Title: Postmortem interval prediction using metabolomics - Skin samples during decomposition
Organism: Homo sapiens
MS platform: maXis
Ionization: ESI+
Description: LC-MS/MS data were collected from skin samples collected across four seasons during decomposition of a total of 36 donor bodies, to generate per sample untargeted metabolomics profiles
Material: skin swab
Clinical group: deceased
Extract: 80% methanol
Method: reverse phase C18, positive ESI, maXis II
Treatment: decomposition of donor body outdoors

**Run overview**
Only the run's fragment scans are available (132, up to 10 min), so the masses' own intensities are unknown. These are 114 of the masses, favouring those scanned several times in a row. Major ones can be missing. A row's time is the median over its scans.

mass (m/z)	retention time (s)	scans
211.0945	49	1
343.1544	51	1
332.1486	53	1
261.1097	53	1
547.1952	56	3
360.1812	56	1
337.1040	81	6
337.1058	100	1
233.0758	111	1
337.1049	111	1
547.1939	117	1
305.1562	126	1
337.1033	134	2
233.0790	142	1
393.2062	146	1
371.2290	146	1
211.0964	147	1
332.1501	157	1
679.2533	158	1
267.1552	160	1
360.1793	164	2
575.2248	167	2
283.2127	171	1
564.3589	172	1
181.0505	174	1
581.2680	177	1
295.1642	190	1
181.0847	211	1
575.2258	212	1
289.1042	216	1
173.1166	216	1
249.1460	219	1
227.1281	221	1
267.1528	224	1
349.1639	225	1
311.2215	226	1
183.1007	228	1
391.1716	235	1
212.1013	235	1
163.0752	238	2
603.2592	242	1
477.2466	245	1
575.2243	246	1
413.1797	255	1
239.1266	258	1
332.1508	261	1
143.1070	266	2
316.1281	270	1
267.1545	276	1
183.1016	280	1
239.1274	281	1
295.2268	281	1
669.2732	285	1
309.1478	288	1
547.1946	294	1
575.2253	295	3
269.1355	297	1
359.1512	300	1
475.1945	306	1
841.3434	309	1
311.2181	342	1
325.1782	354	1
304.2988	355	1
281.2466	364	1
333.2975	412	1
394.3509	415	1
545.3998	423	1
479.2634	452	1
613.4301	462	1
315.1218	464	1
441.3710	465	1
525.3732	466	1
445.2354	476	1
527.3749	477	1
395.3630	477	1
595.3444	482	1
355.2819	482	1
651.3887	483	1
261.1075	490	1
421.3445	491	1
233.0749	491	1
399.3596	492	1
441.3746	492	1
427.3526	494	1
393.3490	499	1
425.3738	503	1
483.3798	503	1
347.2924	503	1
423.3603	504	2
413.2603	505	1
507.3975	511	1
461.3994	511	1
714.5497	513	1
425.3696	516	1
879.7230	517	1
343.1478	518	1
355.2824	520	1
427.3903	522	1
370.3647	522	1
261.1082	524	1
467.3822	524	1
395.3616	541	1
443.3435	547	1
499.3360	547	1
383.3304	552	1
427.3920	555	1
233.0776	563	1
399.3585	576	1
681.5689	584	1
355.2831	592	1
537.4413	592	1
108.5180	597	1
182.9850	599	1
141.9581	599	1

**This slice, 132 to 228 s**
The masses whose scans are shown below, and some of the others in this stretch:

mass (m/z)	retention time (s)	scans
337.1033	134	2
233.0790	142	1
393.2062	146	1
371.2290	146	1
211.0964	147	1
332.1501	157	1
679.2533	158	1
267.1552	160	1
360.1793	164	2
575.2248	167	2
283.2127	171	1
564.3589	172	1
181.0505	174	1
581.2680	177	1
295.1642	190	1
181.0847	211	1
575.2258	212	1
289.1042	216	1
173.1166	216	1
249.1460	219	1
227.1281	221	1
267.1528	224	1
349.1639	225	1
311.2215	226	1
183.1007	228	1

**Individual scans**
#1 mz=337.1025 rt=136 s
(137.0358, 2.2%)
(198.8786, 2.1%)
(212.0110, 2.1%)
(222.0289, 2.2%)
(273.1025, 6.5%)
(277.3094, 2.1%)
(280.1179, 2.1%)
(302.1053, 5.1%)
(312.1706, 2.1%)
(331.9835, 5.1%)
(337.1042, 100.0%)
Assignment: Best ion formula, uncertain: C18H18NaO5+. This ion alone may not settle the call.

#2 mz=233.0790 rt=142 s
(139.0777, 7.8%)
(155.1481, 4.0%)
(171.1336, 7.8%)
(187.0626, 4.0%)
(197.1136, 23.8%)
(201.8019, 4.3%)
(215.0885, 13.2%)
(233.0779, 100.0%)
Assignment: Best ion formula, uncertain: C11H14NaO4+. This scan alone may not settle the call.

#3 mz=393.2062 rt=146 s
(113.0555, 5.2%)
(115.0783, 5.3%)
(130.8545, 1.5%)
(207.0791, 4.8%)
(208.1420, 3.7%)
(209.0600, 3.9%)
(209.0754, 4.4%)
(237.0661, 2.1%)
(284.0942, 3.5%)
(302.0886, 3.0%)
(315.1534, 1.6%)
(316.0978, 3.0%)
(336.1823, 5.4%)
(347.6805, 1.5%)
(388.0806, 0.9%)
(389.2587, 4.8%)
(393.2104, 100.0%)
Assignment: The ion is C16H34NaO9+. This ion alone may not settle the call.

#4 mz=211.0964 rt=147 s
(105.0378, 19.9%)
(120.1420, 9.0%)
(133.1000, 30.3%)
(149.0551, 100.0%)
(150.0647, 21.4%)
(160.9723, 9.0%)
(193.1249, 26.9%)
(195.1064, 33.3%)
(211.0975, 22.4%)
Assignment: The ion is C11H15O4+. This scan alone may not settle the call. Some main peaks are unassigned, so the spectrum may be mixed.

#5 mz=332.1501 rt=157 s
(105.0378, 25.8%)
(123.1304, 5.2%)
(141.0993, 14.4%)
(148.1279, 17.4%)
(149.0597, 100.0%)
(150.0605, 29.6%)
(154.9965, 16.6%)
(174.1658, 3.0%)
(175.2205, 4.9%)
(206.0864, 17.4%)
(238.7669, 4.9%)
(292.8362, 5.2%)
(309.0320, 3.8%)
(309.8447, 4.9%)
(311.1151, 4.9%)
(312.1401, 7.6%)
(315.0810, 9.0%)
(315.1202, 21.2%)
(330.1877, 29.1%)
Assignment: C18H22NO5+; most likely C18H18O5 as [M+NH4]+. No structure assigned. This scan alone may not settle the call. Confidence 0.71.
Chance of each structure for C18H18O5 [M+NH4]+:
- Diethylene glycol dibenzoate, O=C(OCCOCCOC(=O)c1ccccc1)c1ccccc1: 32%
- something else: 68%

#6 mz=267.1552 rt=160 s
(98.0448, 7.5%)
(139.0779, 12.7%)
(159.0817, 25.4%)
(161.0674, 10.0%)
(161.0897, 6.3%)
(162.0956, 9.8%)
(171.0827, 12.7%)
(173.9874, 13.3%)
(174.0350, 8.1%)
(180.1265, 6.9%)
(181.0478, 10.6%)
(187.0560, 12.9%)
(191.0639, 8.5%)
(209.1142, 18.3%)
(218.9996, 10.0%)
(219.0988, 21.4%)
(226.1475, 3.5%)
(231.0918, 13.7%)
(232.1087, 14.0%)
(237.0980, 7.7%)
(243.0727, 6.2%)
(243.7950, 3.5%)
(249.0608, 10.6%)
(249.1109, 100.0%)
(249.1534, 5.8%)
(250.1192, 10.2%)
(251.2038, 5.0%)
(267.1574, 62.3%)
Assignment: Best ion formula, uncertain: C15H23O4+. This scan alone may not settle the call. Some main peaks are unassigned, so the spectrum may be mixed.

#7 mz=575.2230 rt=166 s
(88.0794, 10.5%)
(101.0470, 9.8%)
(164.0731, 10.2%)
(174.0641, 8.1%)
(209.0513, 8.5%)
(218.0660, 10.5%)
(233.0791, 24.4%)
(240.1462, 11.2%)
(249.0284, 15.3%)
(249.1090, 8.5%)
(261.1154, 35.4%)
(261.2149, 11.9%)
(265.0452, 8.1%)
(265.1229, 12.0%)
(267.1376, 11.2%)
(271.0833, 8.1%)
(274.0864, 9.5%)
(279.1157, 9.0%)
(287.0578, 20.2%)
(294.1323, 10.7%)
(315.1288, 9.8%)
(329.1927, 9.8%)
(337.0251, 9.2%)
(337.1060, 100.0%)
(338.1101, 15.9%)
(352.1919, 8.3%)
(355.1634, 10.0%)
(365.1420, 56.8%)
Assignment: C31H36NaO9+; most likely C31H36O9 as [M+Na]+. No structure assigned. This scan alone may not settle the call. Confidence 0.72.

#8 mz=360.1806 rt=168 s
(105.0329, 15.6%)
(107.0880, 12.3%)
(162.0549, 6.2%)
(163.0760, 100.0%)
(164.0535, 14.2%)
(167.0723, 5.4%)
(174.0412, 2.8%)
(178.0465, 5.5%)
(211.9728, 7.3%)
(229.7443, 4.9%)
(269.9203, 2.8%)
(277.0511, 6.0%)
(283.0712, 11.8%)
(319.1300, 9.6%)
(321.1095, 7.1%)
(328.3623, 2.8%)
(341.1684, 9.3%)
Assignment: Best ion formula, uncertain: C20H26NO5+. Confidence 0.57.

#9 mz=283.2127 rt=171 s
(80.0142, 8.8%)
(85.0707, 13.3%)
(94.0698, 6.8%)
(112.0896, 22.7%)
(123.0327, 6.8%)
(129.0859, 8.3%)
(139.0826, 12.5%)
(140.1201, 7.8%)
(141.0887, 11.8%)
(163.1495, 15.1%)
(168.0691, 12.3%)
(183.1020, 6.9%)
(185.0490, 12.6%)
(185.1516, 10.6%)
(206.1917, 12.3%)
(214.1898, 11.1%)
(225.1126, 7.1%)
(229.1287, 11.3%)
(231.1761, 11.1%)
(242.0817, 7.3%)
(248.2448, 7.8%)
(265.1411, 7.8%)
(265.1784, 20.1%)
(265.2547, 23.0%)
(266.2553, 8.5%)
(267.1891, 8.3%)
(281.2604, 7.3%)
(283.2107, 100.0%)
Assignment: By mass alone: 163.1495 C12H19+, 80.0142 C4H2NO+.

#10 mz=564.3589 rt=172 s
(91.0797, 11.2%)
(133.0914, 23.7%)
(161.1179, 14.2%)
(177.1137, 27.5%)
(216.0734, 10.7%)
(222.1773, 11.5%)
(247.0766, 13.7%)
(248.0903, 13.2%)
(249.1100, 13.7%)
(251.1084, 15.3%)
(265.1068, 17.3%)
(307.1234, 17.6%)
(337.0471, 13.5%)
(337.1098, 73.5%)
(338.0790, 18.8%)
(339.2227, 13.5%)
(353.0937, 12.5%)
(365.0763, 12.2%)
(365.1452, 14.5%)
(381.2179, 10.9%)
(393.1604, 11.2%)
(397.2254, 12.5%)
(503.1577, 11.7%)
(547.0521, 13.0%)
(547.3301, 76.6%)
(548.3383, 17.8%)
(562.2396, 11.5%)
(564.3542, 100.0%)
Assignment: Neutral losses: NH3 to 547.3301. Best ion formula, uncertain: C24H54NO13+. This scan alone may not settle the call.

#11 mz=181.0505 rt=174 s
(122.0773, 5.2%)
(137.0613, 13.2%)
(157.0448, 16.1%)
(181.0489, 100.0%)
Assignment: Neutral losses: CO2 to 137.0613. Best ion formula, uncertain: C9H9O4+. This scan alone may not settle the call.

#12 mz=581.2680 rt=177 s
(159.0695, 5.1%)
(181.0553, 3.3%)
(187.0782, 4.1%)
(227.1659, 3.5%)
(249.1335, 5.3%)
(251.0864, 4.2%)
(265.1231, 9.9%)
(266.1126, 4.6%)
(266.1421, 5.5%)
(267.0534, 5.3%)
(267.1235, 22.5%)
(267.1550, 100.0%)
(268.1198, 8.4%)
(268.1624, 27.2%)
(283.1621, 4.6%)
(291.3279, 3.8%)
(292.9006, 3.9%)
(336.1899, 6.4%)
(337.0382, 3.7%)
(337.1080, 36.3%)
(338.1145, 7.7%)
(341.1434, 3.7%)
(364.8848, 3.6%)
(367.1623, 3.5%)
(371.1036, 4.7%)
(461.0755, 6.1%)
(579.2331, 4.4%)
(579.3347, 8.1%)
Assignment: Best ion formula, uncertain: C31H42NaO9+. This scan alone may not settle the call. Confidence 0.71.

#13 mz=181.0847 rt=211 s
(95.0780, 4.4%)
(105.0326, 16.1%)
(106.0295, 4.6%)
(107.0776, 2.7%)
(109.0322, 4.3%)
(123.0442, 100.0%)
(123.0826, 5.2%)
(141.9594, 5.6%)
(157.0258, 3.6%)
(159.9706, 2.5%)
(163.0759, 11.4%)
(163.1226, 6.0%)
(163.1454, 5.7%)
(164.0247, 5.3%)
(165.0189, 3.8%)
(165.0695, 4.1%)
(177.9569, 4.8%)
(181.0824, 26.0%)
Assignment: Neutral losses: H2O to 163.0759. Best ion formula, uncertain: C10H13O3+. Confidence 0.79.
Chance of each structure for C10H12O3 [M+H]+:
- 4-(3,4-dihydroxyphenyl)butan-2-one, CC(=O)CCc1ccc(O)c(O)c1: 11%
- CCC1OC1c1ccc(=O)oc1C: 4%
- something else: 85%

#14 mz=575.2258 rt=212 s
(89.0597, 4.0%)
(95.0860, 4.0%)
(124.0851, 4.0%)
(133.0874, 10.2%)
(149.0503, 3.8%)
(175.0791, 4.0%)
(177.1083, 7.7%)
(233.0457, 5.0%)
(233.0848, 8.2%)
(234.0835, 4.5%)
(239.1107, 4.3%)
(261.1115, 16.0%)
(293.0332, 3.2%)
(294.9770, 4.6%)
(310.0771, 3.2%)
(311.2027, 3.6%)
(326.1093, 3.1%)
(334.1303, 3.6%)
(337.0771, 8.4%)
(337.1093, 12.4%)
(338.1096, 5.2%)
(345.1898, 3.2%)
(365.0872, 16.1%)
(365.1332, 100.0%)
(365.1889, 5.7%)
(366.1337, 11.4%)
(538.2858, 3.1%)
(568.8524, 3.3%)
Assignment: C31H36NaO9+; most likely C31H36O9 as [M+Na]+. No structure assigned. This scan alone may not settle the call. Confidence 0.73.

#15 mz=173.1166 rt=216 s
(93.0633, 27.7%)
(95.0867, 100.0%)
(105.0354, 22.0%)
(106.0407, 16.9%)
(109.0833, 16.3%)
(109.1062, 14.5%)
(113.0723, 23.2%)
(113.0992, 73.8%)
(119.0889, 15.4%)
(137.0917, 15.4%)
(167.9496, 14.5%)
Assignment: The ion is C9H17O3+. This scan alone may not settle the call. Some main peaks are unassigned, so the spectrum may be mixed.

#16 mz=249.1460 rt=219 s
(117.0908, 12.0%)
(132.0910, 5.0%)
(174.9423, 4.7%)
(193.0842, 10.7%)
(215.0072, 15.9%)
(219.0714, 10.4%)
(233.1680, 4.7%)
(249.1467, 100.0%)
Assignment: Neutral losses: C4H8 to 193.0842. Best ion formula, uncertain: C15H21O3+. This scan alone may not settle the call.

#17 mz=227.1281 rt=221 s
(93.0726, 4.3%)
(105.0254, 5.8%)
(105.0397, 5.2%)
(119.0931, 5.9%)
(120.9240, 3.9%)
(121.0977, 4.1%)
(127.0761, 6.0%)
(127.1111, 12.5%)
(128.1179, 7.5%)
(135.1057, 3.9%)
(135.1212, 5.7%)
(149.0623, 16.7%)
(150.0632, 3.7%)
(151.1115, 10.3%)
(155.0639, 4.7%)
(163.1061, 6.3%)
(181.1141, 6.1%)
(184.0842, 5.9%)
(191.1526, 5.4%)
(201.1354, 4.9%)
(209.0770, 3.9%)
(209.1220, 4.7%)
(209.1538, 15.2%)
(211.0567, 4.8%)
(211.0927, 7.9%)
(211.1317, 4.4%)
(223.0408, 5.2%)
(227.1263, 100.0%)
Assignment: The ion is C12H19O4+. This scan alone may not settle the call.

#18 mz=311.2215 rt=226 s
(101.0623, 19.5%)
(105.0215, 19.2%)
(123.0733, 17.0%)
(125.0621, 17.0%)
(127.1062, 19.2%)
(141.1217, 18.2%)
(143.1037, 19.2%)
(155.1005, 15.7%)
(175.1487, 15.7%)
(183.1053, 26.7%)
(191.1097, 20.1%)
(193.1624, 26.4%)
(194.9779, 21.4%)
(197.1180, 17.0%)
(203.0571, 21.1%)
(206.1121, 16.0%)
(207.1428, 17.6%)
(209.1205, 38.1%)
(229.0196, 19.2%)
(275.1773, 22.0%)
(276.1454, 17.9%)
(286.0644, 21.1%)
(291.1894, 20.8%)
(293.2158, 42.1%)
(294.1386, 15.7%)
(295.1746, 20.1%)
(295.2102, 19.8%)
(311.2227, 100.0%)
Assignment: Best ion formula, uncertain: C18H31O4+. This scan alone may not settle the call. Some main peaks are unassigned, so the spectrum may be mixed.

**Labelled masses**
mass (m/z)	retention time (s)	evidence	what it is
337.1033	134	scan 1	tentatively C18H18NaO5+
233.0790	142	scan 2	tentatively C11H14NaO4+
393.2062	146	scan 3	probably C16H34NaO9+
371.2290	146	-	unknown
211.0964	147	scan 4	probably C11H15O4+ (the spectrum may be mixed)
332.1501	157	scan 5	probably C18H18O5 [M+NH4]+
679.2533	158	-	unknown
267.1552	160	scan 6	tentatively C15H23O4+ (the spectrum may be mixed)
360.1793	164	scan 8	tentatively C20H26NO5+
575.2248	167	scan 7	probably C31H36O9 [M+Na]+
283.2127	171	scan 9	unknown
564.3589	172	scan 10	tentatively C24H54NO13+
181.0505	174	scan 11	tentatively C9H9O4+
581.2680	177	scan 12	tentatively C31H42NaO9+
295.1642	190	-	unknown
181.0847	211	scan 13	tentatively C10H13O3+
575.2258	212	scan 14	probably C31H36O9 [M+Na]+
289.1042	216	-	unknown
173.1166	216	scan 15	probably C9H17O3+ (the spectrum may be mixed)
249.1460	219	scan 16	tentatively C15H21O3+
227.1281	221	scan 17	probably C12H19O4+
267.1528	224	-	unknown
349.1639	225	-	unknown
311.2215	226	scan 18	tentatively C18H31O4+ (the spectrum may be mixed)
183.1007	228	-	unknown